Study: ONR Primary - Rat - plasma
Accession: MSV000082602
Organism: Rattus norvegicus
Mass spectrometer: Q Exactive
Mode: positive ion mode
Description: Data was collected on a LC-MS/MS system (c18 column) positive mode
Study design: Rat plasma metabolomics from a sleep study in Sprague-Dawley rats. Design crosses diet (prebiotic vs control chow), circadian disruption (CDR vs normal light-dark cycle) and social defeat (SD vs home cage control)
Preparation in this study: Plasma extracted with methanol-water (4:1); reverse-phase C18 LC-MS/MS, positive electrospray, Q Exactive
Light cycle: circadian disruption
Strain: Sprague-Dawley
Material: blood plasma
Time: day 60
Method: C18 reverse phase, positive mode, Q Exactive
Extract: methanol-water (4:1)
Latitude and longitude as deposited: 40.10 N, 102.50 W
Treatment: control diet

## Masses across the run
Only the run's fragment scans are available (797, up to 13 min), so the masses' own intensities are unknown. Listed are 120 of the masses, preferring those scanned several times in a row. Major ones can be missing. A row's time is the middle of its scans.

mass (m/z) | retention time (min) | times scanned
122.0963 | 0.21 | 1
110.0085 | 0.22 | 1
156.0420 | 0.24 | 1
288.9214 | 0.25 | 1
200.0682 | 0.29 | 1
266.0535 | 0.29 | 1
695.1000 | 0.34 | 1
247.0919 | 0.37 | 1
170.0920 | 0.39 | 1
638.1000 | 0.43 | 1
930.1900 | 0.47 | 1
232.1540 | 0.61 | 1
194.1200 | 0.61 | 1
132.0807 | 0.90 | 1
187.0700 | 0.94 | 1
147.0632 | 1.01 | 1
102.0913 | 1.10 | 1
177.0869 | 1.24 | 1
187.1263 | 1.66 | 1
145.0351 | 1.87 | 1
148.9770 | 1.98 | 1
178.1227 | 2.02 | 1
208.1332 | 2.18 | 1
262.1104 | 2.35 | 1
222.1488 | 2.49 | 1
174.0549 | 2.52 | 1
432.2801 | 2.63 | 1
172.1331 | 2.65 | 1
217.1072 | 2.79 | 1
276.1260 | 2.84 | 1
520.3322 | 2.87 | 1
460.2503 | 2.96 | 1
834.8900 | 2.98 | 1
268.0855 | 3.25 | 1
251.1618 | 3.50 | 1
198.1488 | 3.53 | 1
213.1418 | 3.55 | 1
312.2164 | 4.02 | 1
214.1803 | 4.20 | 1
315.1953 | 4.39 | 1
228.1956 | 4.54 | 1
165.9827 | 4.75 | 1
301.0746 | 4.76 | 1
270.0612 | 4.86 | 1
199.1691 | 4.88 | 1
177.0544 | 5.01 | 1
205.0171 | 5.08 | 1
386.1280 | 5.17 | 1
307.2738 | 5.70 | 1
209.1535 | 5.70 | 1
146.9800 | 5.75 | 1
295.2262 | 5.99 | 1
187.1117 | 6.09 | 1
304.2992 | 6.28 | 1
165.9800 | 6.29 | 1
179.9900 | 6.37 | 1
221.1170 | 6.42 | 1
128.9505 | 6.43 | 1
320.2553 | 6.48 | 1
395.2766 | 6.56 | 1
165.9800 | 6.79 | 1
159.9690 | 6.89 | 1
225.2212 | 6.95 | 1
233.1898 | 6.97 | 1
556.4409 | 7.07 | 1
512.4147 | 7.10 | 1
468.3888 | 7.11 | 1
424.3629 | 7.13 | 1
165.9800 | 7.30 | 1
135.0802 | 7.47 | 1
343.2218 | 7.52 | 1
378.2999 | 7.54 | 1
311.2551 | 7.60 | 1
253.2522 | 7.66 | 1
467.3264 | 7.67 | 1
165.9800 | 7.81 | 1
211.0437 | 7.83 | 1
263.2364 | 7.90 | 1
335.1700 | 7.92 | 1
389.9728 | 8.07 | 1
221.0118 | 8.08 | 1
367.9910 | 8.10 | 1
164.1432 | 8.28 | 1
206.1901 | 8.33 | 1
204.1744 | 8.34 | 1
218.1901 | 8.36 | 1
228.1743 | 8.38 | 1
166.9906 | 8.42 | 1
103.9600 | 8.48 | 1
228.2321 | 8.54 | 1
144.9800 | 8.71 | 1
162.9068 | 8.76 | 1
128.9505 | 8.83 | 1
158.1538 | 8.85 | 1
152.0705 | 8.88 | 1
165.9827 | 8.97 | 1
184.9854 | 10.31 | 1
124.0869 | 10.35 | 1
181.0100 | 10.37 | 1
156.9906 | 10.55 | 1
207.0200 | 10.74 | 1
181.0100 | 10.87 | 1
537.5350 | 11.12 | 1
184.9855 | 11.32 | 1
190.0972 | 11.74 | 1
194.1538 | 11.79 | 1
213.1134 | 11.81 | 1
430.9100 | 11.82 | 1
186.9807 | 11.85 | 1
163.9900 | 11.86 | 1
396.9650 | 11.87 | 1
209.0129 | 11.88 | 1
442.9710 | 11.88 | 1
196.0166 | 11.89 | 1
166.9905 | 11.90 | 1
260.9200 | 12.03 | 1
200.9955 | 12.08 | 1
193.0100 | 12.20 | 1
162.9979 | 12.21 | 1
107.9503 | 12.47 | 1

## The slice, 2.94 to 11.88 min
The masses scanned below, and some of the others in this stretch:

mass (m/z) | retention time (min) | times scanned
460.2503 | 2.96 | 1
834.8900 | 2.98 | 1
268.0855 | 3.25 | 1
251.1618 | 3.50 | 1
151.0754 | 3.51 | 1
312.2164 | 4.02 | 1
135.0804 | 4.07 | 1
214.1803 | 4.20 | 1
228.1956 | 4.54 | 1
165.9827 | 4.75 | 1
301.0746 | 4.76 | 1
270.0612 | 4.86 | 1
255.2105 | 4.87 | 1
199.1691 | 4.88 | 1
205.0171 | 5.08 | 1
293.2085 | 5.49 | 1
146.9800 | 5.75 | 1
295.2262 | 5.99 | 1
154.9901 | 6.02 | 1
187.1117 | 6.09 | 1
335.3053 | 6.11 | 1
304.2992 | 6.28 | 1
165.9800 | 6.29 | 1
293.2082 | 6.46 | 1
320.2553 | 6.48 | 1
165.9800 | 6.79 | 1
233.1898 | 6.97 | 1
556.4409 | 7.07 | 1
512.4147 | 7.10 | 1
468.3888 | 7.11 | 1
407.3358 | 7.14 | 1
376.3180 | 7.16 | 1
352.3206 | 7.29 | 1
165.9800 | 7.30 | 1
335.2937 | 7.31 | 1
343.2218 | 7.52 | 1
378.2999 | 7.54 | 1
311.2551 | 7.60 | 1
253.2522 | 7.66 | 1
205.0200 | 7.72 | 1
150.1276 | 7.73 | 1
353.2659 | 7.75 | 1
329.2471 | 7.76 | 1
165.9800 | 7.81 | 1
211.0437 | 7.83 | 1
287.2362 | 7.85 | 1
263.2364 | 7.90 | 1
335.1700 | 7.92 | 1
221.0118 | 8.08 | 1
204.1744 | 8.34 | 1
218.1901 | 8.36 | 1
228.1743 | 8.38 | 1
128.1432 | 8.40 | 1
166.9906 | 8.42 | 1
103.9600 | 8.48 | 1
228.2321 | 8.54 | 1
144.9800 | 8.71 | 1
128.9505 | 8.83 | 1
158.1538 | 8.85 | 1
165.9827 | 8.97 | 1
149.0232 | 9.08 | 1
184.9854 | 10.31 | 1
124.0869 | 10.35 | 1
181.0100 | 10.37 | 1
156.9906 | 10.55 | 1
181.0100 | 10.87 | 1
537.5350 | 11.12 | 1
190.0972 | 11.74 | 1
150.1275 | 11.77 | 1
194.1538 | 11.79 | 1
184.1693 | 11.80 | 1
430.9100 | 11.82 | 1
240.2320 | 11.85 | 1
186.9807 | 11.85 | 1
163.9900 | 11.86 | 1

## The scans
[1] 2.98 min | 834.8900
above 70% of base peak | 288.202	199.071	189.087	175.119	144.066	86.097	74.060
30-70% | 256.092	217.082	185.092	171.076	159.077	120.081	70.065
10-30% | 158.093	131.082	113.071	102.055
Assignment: Small ions: 171.076 C7H11N2O3+, 159.077 C6H11N2O3+, 158.093 C6H12N3O2+, 144.066 C6H10NO3+, 131.082 C5H11N2O2+, 120.081 C8H10N+, 113.071 C5H9N2O+, 102.055 C4H8NO2+, 86.097 C5H12N+, 74.060 C3H8NO+, 70.065 C4H8N+. Often a marker: 120.081 (phenylalanine immonium), 86.097 (leucine or isoleucine immonium), 70.065 (proline immonium); isomers are possible.

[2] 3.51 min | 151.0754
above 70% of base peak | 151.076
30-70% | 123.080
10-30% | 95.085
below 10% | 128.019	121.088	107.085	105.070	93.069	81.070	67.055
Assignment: Ion C9H11O2+, likely [M+H]+ of C9H10O2; structure open. (p = 0.70).
Possible structures for C9H10O2 [M+H]+ (probability):
- 2-Ethyl-4-(2-furanyl)-2-propenal, CCC(C=O)=Cc1ccco1: 12%
- 2-methyl-3-(3-methylfuran-2-yl)prop-2-enal, CC(C=O)=Cc1occc1C: 6%
- something else: 82%
Fragment ions:
- 151.076 = C9H11O2+ precursor
- 123.080 = C8H11O+ (loss of CO)
- 107.085 = C8H11+ (loss of CO2)
- 105.070 = C8H9+ (loss of CH2O2)
- 95.085 = C7H11+ (loss of C2O2)
- 93.069 = C7H9+ (loss of C2H2O2)
- 81.070 = C6H9+ (loss of C3H2O2)
- 67.055 = C5H7+ (loss of C4H4O2)

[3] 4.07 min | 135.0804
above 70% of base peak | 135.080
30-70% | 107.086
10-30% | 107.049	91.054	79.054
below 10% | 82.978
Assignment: Ion C9H11O+, likely [M+H]+ of C9H10O; structure open. (p = 0.81).
Possible structures for C9H10O [M+H]+ (probability):
- Cinnamic alcohol, OCC=Cc1ccccc1: 14%
- 2,4-Dimethylbenzaldehyde, Cc1ccc(C=O)c(C)c1: 5%
- something else: 81%
Fragment ions:
- 135.080 = C9H11O+ precursor
- 107.086 = C8H11+ (loss of CO)
- 107.049 = C7H7O+ (loss of C2H4)
- 91.054 = C7H7+ (loss of C2H4O)
- 79.054 = C6H7+ (loss of C3H4O)

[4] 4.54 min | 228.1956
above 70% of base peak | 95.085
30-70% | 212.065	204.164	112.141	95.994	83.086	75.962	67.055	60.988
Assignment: Ion formula C13H26NO2+; adduct and structure open.

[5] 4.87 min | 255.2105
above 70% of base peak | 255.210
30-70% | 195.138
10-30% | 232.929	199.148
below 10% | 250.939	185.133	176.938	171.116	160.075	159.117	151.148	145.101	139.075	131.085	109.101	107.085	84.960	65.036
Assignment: Best ion formula, uncertain: C19H27+. This scan alone may not settle the call.

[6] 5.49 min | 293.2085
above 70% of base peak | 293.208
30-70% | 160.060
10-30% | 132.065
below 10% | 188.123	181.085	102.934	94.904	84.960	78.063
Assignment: Small ions: 132.065 C5H10NO3+.

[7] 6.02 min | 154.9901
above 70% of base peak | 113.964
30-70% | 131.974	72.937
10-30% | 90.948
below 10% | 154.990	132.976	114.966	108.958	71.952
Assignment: Reads as inorganic or metal-containing ion. (p = 0.80)

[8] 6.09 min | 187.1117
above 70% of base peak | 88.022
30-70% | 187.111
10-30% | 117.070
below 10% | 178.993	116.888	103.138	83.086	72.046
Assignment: Ion formula C13H15O+; adduct and structure open. This scan alone may not settle the call.

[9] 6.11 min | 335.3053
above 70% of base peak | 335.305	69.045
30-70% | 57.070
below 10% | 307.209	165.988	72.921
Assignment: Ion C21H39N2O+, likely [M+H]+ of C21H38N2O; structure open. (p = 0.70).
Possible structures for C21H38N2O [M+H]+ (probability):
- 1-imidazol-1-yloctadecan-1-one, CCCCCCCCCCCCCCCCCC(=O)n1ccnc1: 6%
- 1-(3-cyclohexyl-3-nonoxypropyl)imidazole, CCCCCCCCCOC(CCn1ccnc1)C1CCCCC1: 4%
- something else: 90%
Fragment ions:
- 335.305 = C21H39N2O+ precursor
- 69.045 = C3H5N2+
- 57.070 = C4H9+

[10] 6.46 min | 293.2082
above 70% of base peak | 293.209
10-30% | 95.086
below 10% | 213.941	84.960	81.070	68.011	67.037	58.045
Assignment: Best ion formula, uncertain: C16H30NaO3+. Another ion of the same compound would help confirm this.

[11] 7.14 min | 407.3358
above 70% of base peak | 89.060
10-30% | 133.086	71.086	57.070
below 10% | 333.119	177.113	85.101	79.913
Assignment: Level 3: C22H46O6 | [M+H]+ | Laureth-5 or isomer | C(CCC)CCCCCCCCOCCOCCOCCOCCOCCO Branching and double-bond position are not determined by this spectrum. Compound class: Organooxygen compounds.
Fragment ions:
- 85.101 = C6H13+
- 71.086 = C5H11+
- 57.070 = C4H9+

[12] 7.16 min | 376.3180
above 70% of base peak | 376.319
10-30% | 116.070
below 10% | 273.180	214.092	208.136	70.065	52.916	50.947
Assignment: Small ions: 116.070 C5H10NO2+, 70.065 C4H8N+. Often a marker: 70.065 (proline immonium); isomers are possible.

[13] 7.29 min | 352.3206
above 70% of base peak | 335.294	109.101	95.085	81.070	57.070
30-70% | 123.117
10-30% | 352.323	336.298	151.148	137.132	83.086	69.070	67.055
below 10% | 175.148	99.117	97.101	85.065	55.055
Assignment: Ion formula C22H42NO2+; adduct and structure open. (p = 1.00). Likely class: Fatty Acyls.
Fragment ions:
- 352.323 = C22H42NO2+ precursor
- 335.294 = C22H39O2+ (loss of NH3)
- 175.148 = C13H19+
- 151.148 = C11H19+
- 137.132 = C10H17+
- 123.117 = C9H15+
- 109.101 = C8H13+
- 99.117 = C7H15+
- 97.101 = C7H13+
- 95.085 = C7H11+
- 85.065 = C5H9O+
- 83.086 = C6H11+
- 81.070 = C6H9+
- 69.070 = C5H9+
- 67.055 = C5H7+
- 57.070 = C4H9+
- 55.055 = C4H7+

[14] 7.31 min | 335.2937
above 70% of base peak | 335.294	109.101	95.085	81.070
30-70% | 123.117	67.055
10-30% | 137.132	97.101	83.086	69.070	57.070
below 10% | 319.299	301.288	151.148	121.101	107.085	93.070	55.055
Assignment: Ion formula C22H39O2+; adduct and structure open. (p = 1.00). Likely class: Fatty Acyls.
Fragment ions:
- 335.294 = C22H39O2+ precursor
- 151.148 = C11H19+
- 137.132 = C10H17+
- 123.117 = C9H15+
- 121.101 = C9H13+
- 109.101 = C8H13+
- 107.085 = C8H11+
- 97.101 = C7H13+
- 95.085 = C7H11+
- 93.070 = C7H9+
- 83.086 = C6H11+
- 81.070 = C6H9+
- 69.070 = C5H9+
- 67.055 = C5H7+
- 57.070 = C4H9+
- 55.055 = C4H7+

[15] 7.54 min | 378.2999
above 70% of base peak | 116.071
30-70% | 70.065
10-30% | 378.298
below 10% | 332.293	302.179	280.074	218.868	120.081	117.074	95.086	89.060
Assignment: Ion formula C23H40NO3+; adduct and structure open. (p = 1.00). Likely class: Carboxylic acids and derivatives.
Fragment ions:
- 378.298 = C23H40NO3+ precursor
- 116.071 = C5H10NO2+
- 70.065 = C4H8N+

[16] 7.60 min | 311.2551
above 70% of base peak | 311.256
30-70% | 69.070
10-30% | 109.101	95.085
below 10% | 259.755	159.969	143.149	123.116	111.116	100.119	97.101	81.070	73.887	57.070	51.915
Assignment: Candidate ion formulas, none certain: C17H36NaO3+, score 0.09. Small ions: 111.116 C8H15+, 109.101 C8H13+, 97.101 C7H13+, 95.085 C7H11+, 81.070 C6H9+, 69.070 C5H9+, 57.070 C4H9+.

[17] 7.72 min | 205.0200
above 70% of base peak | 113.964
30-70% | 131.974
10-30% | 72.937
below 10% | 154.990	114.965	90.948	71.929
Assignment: Reads as inorganic or metal-containing ion. (p = 0.80)

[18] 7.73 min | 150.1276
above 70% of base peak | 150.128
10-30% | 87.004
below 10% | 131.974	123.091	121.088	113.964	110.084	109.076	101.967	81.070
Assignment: Best ion formula, uncertain: C10H16N+.

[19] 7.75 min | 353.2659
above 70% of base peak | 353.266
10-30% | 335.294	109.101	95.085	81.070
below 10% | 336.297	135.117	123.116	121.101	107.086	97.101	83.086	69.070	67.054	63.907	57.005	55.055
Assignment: Small ions: 135.117 C10H15+, 123.116 C9H15+, 121.101 C9H13+, 109.101 C8H13+, 107.086 C8H11+, 97.101 C7H13+, 95.085 C7H11+, 83.086 C6H11+, 81.070 C6H9+, 69.070 C5H9+, 67.054 C5H7+, 55.055 C4H7+.

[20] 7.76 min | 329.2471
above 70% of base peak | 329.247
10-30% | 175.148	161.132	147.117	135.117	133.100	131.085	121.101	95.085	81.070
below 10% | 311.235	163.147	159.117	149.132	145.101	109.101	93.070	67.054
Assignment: Ion formula C22H33O2+; adduct and structure open. (p = 1.00). Likely class: Fatty Acyls.
Fragment ions:
- 329.247 = C22H33O2+ precursor
- 175.148 = C13H19+
- 163.147 = C12H19+
- 161.132 = C12H17+
- 159.117 = C12H15+
- 149.132 = C11H17+
- 147.117 = C11H15+
- 145.101 = C11H13+
- 135.117 = C10H15+
- 133.100 = C10H13+
- 131.085 = C10H11+
- 121.101 = C9H13+
- 109.101 = C8H13+
- 95.085 = C7H11+
- 93.070 = C7H9+
- 81.070 = C6H9+
- 67.054 = C5H7+

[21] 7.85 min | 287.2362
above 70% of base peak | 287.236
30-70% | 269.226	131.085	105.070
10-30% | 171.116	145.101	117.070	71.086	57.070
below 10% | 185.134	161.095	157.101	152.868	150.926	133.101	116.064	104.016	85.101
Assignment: Ion formula C20H31O+; adduct and structure open. (p = 1.00). Likely class: Fatty Acyls.
Fragment ions:
- 287.236 = C20H31O+ precursor
- 269.226 = C20H29+ (loss of H2O)
- 171.116 = C13H15+
- 161.095 = C11H13O+
- 157.101 = C12H13+
- 145.101 = C11H13+
- 133.101 = C10H13+
- 131.085 = C10H11+
- 117.070 = C9H9+
- 105.070 = C8H9+
- 85.101 = C6H13+
- 71.086 = C5H11+
- 57.070 = C4H9+

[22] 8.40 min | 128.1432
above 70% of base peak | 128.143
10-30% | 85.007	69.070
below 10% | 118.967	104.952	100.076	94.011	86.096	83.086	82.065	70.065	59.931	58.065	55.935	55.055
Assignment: Ion formula C8H18N+; adduct and structure open.

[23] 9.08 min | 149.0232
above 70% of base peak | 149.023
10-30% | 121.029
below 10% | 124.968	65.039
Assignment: Ion formula C8H5O3+; adduct and structure open. (p = 0.98).
Fragment ions:
- 149.023 = C8H5O3+ precursor
- 121.029 = C7H5O2+ (loss of CO)
- 65.039 = C5H5+ (loss of C3O3)

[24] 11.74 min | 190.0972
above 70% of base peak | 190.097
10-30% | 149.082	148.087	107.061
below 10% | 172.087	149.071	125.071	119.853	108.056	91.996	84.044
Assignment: Ion C10H12N3O+, likely [M+H]+ of C10H11N3O; structure open. (p = 0.90).
Fragment ions:
- 190.097 = C10H12N3O+ precursor
- 172.087 = C10H10N3+ (loss of H2O)
- 149.071 = C8H9N2O+ (loss of C2H3N)
- 148.087 = C8H10N3+ (loss of C2H2O)
- 125.071 = C6H9N2O+ (loss of C4H3N)
- 108.056 = C5H6N3+ (loss of C5H6O)
- 107.061 = C6H7N2+ (loss of C4H5NO)
- 84.044 = C4H6NO+

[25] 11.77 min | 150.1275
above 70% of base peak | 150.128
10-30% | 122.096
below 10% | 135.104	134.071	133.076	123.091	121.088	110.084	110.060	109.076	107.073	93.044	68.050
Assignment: Ion formula C10H16N+; adduct and structure open. (p = 0.98).
Fragment ions:
- 150.128 = C10H16N+ precursor
- 122.096 = C8H12N+ (loss of C2H4)
- 107.073 = C7H9N+•
- 68.050 = C4H6N+ (loss of C6H10)

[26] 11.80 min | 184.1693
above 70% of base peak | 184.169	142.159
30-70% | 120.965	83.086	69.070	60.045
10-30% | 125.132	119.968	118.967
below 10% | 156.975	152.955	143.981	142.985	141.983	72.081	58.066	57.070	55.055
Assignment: Ion formula C11H22NO+; adduct and structure open. This scan alone may not settle the call. (p = 0.97).
Fragment ions:
- 184.169 = C11H22NO+ precursor
- 142.159 = C9H20N+ (loss of C2H2O)
- 125.132 = C9H17+ (loss of C2H5NO)
- 83.086 = C6H11+
- 72.081 = C4H10N+
- 69.070 = C5H9+
- 60.045 = C2H6NO+
- 57.070 = C4H9+
- 55.055 = C4H7+

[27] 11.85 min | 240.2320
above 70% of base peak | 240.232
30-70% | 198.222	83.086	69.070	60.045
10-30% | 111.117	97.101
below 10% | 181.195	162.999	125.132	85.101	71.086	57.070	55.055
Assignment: Level 3: related to the [M+H-H2O]+ ion of N-(10-hydroxy-10-methylundecyl)acetamide, CC(=O)NCCCCCCCCCC(C)(C)O, with +CH2 (+14.0157 Da). That gives C15H30NO+. Most simply one more CH2 (methylated form or homolog), position undetermined. The link is tentative.
Fragment ions:
- 240.232 = C15H30NO+ precursor
- 198.222 = C13H28N+ (loss of C2H2O)
- 125.132 = C9H17+
- 111.117 = C8H15+
- 97.101 = C7H13+
- 85.101 = C6H13+
- 83.086 = C6H11+
- 71.086 = C5H11+
- 69.070 = C5H9+
- 60.045 = C2H6NO+
- 57.070 = C4H9+
- 55.055 = C4H7+

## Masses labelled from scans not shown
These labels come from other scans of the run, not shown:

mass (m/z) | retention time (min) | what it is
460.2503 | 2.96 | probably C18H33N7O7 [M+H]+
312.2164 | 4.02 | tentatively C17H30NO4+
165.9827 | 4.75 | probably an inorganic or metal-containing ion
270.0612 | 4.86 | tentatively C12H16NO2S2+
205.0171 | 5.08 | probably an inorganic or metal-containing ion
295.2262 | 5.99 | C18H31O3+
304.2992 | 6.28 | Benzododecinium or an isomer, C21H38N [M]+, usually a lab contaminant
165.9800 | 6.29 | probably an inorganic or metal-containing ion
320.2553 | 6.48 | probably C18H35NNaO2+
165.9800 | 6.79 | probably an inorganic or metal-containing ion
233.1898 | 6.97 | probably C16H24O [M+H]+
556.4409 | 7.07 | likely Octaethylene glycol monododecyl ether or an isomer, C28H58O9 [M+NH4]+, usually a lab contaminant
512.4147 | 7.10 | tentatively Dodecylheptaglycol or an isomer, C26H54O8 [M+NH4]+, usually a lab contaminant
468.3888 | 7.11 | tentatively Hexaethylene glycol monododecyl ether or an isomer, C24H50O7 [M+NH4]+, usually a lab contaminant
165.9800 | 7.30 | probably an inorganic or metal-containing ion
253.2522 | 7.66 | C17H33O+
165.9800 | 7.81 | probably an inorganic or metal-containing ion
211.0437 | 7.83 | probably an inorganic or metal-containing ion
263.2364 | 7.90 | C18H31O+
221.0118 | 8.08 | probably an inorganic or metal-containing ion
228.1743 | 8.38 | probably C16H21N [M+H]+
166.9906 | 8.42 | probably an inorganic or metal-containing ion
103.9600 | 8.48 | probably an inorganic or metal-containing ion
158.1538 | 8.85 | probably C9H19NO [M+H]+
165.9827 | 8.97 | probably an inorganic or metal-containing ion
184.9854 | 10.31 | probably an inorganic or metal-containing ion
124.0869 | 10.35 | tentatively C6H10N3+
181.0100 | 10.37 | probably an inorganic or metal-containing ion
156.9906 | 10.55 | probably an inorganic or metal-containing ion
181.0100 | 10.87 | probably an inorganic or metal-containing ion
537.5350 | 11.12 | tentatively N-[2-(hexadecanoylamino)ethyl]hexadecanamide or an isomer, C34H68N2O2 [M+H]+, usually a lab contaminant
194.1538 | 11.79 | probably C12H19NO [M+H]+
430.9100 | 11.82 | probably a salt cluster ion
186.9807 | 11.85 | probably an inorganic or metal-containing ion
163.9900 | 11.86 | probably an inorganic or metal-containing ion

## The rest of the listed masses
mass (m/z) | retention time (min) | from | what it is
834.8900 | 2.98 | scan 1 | unlabelled
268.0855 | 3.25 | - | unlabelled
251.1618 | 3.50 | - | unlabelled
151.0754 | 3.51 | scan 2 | probably C9H10O2 [M+H]+
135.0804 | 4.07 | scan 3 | probably C9H10O [M+H]+
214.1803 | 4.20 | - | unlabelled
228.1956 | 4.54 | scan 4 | probably C13H26NO2+
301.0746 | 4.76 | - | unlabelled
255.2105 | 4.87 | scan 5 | tentatively C19H27+
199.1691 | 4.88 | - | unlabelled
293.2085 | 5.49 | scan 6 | unlabelled
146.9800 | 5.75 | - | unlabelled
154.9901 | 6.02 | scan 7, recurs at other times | probably an inorganic or metal-containing ion (perhaps background, or a peak's tail)
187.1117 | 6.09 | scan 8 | probably C13H15O+
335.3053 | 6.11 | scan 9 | probably C21H38N2O [M+H]+
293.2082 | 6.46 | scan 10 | tentatively C16H30NaO3+
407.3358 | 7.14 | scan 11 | tentatively Laureth-5 or an isomer, C22H46O6 [M+H]+, usually a lab contaminant
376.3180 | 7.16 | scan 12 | unlabelled
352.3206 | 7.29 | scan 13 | C22H42NO2+
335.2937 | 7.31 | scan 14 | C22H39O2+
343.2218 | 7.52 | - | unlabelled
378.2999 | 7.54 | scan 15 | C23H40NO3+
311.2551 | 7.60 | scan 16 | unlabelled
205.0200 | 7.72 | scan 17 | probably an inorganic or metal-containing ion
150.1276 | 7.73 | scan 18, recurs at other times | tentatively C10H16N+ (perhaps background, or a peak's tail)
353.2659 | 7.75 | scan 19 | unlabelled
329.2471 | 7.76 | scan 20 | C22H33O2+
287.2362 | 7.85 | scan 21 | C20H31O+
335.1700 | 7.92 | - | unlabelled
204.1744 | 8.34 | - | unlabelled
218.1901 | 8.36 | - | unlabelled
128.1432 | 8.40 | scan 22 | probably C8H18N+
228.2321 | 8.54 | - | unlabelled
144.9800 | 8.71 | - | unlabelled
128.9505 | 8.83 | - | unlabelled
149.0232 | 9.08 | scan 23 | C8H5O3+
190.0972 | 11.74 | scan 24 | probably C10H11N3O [M+H]+
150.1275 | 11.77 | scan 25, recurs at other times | C10H16N+ (perhaps background, or a peak's tail)
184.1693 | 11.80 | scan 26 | probably C11H22NO+
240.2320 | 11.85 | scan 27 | C15H30NO+